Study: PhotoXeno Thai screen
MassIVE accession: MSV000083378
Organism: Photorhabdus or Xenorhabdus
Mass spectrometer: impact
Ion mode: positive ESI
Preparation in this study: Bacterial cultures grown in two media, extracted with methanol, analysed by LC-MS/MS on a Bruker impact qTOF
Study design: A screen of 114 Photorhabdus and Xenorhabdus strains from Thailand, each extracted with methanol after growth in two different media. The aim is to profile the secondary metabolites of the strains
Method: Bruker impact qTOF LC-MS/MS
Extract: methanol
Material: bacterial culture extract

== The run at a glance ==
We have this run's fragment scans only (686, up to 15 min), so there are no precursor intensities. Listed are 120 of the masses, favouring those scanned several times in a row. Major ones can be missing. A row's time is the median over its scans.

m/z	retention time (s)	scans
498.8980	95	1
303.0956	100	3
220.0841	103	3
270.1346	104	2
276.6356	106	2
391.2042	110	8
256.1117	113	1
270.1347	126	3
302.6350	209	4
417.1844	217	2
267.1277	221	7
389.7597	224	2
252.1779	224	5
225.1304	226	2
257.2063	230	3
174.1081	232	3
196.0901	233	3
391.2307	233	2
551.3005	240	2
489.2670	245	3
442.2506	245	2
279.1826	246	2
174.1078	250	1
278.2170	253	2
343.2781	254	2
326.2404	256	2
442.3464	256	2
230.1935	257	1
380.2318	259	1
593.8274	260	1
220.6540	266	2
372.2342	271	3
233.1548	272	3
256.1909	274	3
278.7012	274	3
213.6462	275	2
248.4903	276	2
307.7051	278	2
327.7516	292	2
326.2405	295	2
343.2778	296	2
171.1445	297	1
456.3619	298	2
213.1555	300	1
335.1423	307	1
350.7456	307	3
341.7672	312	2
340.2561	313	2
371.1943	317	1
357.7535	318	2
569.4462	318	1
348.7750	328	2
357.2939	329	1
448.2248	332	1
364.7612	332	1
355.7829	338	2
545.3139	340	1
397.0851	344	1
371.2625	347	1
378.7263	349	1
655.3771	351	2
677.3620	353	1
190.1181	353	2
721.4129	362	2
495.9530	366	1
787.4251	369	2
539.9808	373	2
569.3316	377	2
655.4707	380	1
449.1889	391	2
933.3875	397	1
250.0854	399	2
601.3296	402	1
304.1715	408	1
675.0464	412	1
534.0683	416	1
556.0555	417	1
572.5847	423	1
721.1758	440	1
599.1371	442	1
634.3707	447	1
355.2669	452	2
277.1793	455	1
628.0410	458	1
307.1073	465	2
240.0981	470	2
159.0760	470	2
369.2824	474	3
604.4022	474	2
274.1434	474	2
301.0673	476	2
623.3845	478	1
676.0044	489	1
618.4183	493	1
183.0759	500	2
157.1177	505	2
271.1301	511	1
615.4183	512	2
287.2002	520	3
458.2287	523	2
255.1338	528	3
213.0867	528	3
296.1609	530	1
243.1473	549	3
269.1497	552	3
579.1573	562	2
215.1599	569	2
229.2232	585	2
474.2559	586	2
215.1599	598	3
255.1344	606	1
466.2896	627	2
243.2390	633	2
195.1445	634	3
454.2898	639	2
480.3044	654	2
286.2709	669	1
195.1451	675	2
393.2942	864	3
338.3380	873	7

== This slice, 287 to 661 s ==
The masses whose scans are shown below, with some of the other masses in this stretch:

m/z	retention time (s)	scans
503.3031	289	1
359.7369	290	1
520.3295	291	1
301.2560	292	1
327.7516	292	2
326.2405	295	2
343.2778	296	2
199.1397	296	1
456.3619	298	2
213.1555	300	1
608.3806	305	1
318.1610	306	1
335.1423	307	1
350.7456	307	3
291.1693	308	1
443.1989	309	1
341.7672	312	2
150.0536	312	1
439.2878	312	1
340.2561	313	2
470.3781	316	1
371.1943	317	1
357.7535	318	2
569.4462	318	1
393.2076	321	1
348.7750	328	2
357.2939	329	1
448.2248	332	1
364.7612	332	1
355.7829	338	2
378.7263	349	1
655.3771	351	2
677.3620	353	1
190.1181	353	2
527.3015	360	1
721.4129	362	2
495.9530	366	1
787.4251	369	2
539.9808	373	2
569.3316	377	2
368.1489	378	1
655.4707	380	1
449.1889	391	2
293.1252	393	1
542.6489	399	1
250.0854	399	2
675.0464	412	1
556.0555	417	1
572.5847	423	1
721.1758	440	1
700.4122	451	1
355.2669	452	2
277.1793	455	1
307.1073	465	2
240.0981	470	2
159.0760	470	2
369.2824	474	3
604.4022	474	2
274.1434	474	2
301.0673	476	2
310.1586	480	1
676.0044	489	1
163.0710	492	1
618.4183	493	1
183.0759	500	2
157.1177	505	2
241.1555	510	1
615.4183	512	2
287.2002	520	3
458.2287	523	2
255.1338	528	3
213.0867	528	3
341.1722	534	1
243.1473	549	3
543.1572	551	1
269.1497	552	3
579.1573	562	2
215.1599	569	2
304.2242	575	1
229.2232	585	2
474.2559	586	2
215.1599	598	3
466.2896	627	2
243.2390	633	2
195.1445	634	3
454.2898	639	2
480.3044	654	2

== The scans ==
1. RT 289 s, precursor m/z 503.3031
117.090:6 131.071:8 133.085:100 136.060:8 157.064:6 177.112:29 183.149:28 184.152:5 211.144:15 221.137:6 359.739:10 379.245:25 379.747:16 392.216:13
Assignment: [M+H]+ of C22H46O12, probably undecaethylene glycol, OCCOCCOCCOCCOCCOCCOCCOCCOCCOCCOCCO. Class: Organooxygen compounds. A better scan would help confirm this.
Chance of each structure for C22H46O12 [M+H]+:
  undecaethylene glycol, OCCOCCOCCOCCOCCOCCOCCOCCOCCOCCOCCO (0.77)
  other (0.23)
Annotated peaks:
  117.090 C6H13O2+
  131.071 C6H11O3+
  133.085 C6H13O3+ (piece *CCOCCOCCO)
  157.064 C11H9O+
  177.112 C8H17O4+ (piece *CCOCCOCCOCCO)
  221.137 C10H21O5+ (piece *CCOCCOCCOCCOCCO)

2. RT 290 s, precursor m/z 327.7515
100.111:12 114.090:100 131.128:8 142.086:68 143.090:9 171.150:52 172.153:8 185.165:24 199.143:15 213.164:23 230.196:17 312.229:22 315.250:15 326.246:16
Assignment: Fragments with one fitting formula: 100.111 C6H14N+.

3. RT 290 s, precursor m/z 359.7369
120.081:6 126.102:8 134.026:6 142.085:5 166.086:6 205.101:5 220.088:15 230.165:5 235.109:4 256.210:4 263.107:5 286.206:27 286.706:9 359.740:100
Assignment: Not annotated.

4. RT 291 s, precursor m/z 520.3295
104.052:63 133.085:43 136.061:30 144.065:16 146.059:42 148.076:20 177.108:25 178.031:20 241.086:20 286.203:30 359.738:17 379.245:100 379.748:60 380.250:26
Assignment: Appears at about the same time as scan 1, and the two masses fit one molecule, C22H46O12, as [M+H]+ there and [M+NH4]+ here. That would make the ion C22H50NO12+.

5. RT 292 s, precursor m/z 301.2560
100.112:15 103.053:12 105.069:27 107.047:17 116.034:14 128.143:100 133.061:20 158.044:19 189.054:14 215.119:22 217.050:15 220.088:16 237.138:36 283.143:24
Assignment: Fragments with one fitting formula: 128.143 C8H18N+, 100.112 C6H14N+.

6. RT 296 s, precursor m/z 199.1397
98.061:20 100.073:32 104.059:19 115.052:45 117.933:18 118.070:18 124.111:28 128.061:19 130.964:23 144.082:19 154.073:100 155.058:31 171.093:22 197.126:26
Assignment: No annotation.

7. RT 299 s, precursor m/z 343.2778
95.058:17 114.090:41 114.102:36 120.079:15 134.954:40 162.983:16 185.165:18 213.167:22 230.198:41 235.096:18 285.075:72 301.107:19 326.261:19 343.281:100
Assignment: Tentative composition C16H35N6O2+. A better scan would help confirm this.

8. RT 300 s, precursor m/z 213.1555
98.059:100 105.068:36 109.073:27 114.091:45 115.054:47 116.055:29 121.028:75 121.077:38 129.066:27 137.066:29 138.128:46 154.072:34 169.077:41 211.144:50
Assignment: Tentative composition C7H17N8+. Possibly formed in the source. Some main peaks are unassigned, so the spectrum may be mixed.

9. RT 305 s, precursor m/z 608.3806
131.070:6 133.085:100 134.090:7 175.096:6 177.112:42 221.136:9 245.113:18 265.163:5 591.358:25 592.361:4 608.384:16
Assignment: [M+NH4]+ of C26H54O14, probably HO-PEG13-OH, OCCOCCOCCOCCOCCOCCOCCOCCOCCOCCOCCOCCOCCO. Class: Organooxygen compounds.
Chance of each structure for C26H54O14 [M+NH4]+:
  HO-PEG13-OH, OCCOCCOCCOCCOCCOCCOCCOCCOCCOCCOCCOCCOCCO (0.88)
  other (0.12)
Annotated peaks:
  131.070 C6H11O3+
  133.085 C6H13O3+ (piece *CCOCCOCCO)
  175.096 C8H15O4+
  177.112 C8H17O4+ (piece *CCOCCOCCOCCO)
  221.136 C10H21O5+ (piece *CCOCCOCCOCCOCCO)
  245.113 C15H17O3+
  265.163 C12H25O6+ (piece *CCOCCOCCOCCOCCOCCO)
  591.358 C26H55O14+ (NH3 lost)
  608.384 precursor

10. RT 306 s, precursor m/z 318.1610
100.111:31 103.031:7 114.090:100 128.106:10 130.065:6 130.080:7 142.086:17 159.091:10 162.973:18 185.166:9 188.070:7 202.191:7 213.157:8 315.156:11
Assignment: Tentative composition C13H24N3O6+. This spectrum alone may not be enough to confirm it.
Annotated peaks:
  100.111 C6H14N+
  114.090 C6H12NO+
  128.106 C7H14NO+
  130.065 C9H8N+
  142.086 C7H12NO2+
  159.091 C10H11N2+
  185.166 C10H21N2O+
  188.070 C11H10NO2+
  202.191 C10H24N3O+
  213.157 C11H21N2O2+

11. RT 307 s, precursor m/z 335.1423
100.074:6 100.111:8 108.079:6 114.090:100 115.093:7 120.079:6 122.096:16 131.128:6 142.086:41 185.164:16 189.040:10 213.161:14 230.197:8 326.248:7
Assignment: Fragments with one fitting formula: 131.128 C5H15N4+, 100.111 C6H14N+. Tentative formulas, best first: C13H23N2O8+, score 0.34; C17H23N2O3S+, score 0.09.

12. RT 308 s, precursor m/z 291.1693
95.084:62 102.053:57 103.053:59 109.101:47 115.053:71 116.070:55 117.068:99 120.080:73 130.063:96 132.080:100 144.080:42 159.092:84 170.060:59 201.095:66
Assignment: Fragments with one fitting formula: 116.070 C5H10NO2+, 102.053 C4H8NO2+. Tentative formulas, best first: C16H23N2O3+, score 0.49.

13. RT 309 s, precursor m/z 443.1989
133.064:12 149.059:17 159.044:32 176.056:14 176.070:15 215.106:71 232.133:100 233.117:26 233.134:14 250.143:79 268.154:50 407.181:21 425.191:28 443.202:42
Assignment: [M+H]+ of C20H30N2O9, probably Amicoumacin B, CC(C)CC(NC(=O)C(O)C(O)C(N)CC(=O)O)C(O)Cc1cccc(O)c1C(=O)O. Class: Carboxylic acids and derivatives.
Chance of each structure for C20H30N2O9 [M+H]+:
  Amicoumacin B, CC(C)CC(NC(=O)C(O)C(O)C(N)CC(=O)O)C(O)Cc1cccc(O)c1C(=O)O (0.74)
  other (0.26)
Annotated peaks:
  133.064 C9H9O+
  149.059 C9H9O2+
  159.044 C10H7O2+
  176.070 C10H10NO2+
  215.106 C14H15O2+
  232.133 C14H18NO2+
  233.117 C14H17O3+
  250.143 C14H20NO3+
  268.154 C14H22NO4+ (piece *NC(CC(C)C)C(O)Cc1cccc(O)c1C(=O)O)
  407.181 C20H27N2O7+ (2 H2O lost)
  425.191 C20H29N2O8+ (H2O lost)
  443.202 precursor

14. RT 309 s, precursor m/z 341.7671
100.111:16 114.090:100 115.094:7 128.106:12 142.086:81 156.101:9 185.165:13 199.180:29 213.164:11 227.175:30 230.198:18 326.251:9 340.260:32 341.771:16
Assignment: Fragments with one fitting formula: 100.111 C6H14N+.

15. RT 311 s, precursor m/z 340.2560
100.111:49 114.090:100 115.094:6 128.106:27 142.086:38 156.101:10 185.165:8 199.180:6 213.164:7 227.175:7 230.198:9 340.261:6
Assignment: Fragments with one fitting formula: 100.111 C6H14N+. Tentative formulas, best first: C18H34N3O3+, score 0.24.

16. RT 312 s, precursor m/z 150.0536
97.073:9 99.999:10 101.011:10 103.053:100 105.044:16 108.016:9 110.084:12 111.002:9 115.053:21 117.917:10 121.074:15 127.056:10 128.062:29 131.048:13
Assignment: Tentative composition C8H8NO2+. Some main peaks are unassigned, so the spectrum may be mixed.

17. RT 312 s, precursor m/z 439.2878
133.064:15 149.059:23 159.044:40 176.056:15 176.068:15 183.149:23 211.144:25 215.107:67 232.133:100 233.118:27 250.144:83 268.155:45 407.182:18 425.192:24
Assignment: Tentative composition C22H39N4O5+.
Annotated peaks:
  133.064 C9H9O+
  149.059 C9H9O2+
  159.044 C10H7O2+
  183.149 C10H19N2O+
  211.144 C11H19N2O2+
  215.107 C14H15O2+
  232.133 C14H18NO2+
  233.118 C14H17O3+
  250.144 C14H20NO3+
  268.155 C14H22NO4+

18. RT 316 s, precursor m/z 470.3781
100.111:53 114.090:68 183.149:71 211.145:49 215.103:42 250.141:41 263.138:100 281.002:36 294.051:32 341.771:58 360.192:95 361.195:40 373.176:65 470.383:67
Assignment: Fragments with one fitting formula: 100.111 C6H14N+.

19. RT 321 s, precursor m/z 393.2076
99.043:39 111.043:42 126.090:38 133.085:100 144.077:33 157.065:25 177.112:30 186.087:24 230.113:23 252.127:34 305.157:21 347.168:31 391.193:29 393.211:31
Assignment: Precursor loses C2H6O to 347.168.

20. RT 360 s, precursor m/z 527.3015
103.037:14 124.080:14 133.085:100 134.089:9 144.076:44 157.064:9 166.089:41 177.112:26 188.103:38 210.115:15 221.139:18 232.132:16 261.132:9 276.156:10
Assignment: Fragments with one fitting formula: 103.037 C4H7O3+.

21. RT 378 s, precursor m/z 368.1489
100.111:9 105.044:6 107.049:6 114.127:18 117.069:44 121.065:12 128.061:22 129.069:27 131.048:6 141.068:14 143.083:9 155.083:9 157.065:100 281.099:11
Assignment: Fragments with one fitting formula: 114.127 C7H16N+, 100.111 C6H14N+.

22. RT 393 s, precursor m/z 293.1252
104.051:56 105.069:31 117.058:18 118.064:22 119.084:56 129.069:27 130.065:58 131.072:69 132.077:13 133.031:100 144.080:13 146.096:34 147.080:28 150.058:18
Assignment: Precursor loses C6H10O5 to 131.072.

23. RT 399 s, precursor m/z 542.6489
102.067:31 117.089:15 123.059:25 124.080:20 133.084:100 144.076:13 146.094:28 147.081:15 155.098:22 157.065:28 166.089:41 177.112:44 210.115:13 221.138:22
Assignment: Unassigned.

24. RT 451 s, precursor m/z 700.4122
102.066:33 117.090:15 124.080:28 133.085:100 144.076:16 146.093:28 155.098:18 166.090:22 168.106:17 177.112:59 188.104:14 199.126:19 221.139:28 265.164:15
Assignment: No confident match or formula.

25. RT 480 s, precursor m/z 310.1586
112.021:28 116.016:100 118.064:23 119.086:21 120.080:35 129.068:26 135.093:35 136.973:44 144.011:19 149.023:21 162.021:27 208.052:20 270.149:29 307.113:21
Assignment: Not annotated.

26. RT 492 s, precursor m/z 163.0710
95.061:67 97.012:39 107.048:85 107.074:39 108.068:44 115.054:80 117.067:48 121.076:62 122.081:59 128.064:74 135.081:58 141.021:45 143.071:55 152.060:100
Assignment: Precursor loses CH2O2 to 117.067. Fragments with one fitting formula: 95.061 C5H7N2+.

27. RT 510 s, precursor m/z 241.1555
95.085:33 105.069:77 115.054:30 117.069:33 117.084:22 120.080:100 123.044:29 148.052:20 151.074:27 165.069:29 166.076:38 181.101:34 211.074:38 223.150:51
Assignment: No confident match or formula.

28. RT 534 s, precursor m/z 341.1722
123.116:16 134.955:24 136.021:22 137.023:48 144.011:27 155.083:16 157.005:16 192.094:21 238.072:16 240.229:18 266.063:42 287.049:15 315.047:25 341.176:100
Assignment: Tentative composition C21H25O4+. Some main peaks are unassigned, so the spectrum may be mixed.

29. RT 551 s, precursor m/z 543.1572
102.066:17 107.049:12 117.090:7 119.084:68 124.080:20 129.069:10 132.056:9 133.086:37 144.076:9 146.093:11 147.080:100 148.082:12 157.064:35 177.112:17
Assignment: Tentative formulas, best first: C26H27N2O11+, score 0.08.

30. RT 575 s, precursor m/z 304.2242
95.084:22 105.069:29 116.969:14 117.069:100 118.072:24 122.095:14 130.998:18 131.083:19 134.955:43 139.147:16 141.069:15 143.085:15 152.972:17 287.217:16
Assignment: Tentative composition C19H30NO2+.
Annotated peaks:
  95.084 C7H11+
  105.069 C8H9+
  117.069 C9H9+
  122.095 C8H12N+
  139.147 C10H19+
  141.069 C11H9+
  143.085 C11H11+

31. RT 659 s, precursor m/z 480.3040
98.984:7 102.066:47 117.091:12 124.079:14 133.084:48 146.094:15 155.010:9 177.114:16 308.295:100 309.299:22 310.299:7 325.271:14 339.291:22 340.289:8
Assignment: Tentative composition C23H47NO7P+. Class: Glycerophospholipids.
Chance of each structure for C23H46NO7P [M+H]+:
  GP-NAE 18:1, CCCCCCCCC=CCCCCCCCC(=O)NCCOP(=O)(O)OCC(O)CO (0.27)
  other (0.73)
Annotated peaks:
  98.984 H4O4P+
  117.091 C6H13O2+
  133.084 C6H13O3+
  308.295 C20H38NO+
  325.271 C20H37O3+
  339.291 C21H39O3+

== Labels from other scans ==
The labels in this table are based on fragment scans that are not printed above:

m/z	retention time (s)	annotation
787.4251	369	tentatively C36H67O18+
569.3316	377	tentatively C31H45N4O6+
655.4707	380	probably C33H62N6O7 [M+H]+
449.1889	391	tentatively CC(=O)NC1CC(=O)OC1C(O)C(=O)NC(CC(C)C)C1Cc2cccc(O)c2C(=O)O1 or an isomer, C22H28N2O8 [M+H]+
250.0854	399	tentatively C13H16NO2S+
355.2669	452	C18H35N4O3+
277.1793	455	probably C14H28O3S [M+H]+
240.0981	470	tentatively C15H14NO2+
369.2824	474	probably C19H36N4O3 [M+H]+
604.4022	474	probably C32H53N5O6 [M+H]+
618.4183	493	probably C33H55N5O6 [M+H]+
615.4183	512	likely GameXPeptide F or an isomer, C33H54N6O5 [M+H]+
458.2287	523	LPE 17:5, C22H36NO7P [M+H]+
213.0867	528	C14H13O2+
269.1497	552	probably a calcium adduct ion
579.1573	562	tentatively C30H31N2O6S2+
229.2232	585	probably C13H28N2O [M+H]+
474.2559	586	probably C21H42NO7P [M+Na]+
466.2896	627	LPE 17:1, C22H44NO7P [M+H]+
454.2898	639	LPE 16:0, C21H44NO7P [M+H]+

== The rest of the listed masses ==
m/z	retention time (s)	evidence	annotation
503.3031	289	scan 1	likely undecaethylene glycol, C22H46O12 [M+H]+, usually a lab contaminant
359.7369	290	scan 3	unknown
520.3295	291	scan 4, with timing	probably [M+NH4]+ of the molecule that gives 503.3031 (likely undecaethylene glycol), usually a lab contaminant
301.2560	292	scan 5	unknown
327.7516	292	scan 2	unknown
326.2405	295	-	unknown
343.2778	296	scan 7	tentatively C16H35N6O2+
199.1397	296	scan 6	unknown
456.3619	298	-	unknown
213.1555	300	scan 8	tentatively C7H17N8+ (the spectrum may be mixed)
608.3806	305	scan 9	likely HO-PEG13-OH, C26H54O14 [M+NH4]+, usually a lab contaminant
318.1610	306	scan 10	tentatively C13H24N3O6+
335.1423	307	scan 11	unknown
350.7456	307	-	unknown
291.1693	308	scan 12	unknown
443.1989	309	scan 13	likely Amicoumacin B, C20H30N2O9 [M+H]+
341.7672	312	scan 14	unknown
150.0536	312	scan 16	tentatively C8H8NO2+ (the spectrum may be mixed)
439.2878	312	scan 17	tentatively C22H39N4O5+
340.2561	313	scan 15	unknown
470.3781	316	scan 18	unknown
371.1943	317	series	likely an ethoxylated polymer, in a series with steps of C2H4O
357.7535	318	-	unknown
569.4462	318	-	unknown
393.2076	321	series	likely an ethoxylated polymer, in a series with steps of C2H4O
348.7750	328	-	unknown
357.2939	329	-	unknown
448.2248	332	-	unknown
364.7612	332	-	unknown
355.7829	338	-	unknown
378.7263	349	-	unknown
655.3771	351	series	likely an ethoxylated polymer, in a series with steps of C2H4O
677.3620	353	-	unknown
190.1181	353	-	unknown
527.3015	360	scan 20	unknown
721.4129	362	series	likely an ethoxylated polymer, in a series with steps of C2H4O
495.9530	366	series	likely an ethoxylated polymer, in a series with steps of C2H4O
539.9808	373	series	likely an ethoxylated polymer, in a series with steps of C2H4O
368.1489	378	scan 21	unknown
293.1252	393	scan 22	unknown
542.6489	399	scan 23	unknown
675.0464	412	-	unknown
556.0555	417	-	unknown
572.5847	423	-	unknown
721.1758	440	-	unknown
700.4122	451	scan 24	unknown
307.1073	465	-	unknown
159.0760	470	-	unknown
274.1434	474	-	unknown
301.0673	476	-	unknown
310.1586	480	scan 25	unknown
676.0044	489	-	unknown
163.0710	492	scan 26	unknown
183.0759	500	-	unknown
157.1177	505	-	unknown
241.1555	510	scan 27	unknown
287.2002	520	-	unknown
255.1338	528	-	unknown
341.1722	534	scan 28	tentatively C21H25O4+ (the spectrum may be mixed)
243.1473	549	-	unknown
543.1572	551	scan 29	unknown
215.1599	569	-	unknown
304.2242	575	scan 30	tentatively C19H30NO2+
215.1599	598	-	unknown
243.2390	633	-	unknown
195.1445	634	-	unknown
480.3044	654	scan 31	tentatively C23H47NO7P+

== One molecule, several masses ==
- At 289 s, 2 masses probably come from one molecule, likely undecaethylene glycol (C22H46O12), usually a lab contaminant: 503.3031 [M+H]+ and 520.3295 [M+NH4]+.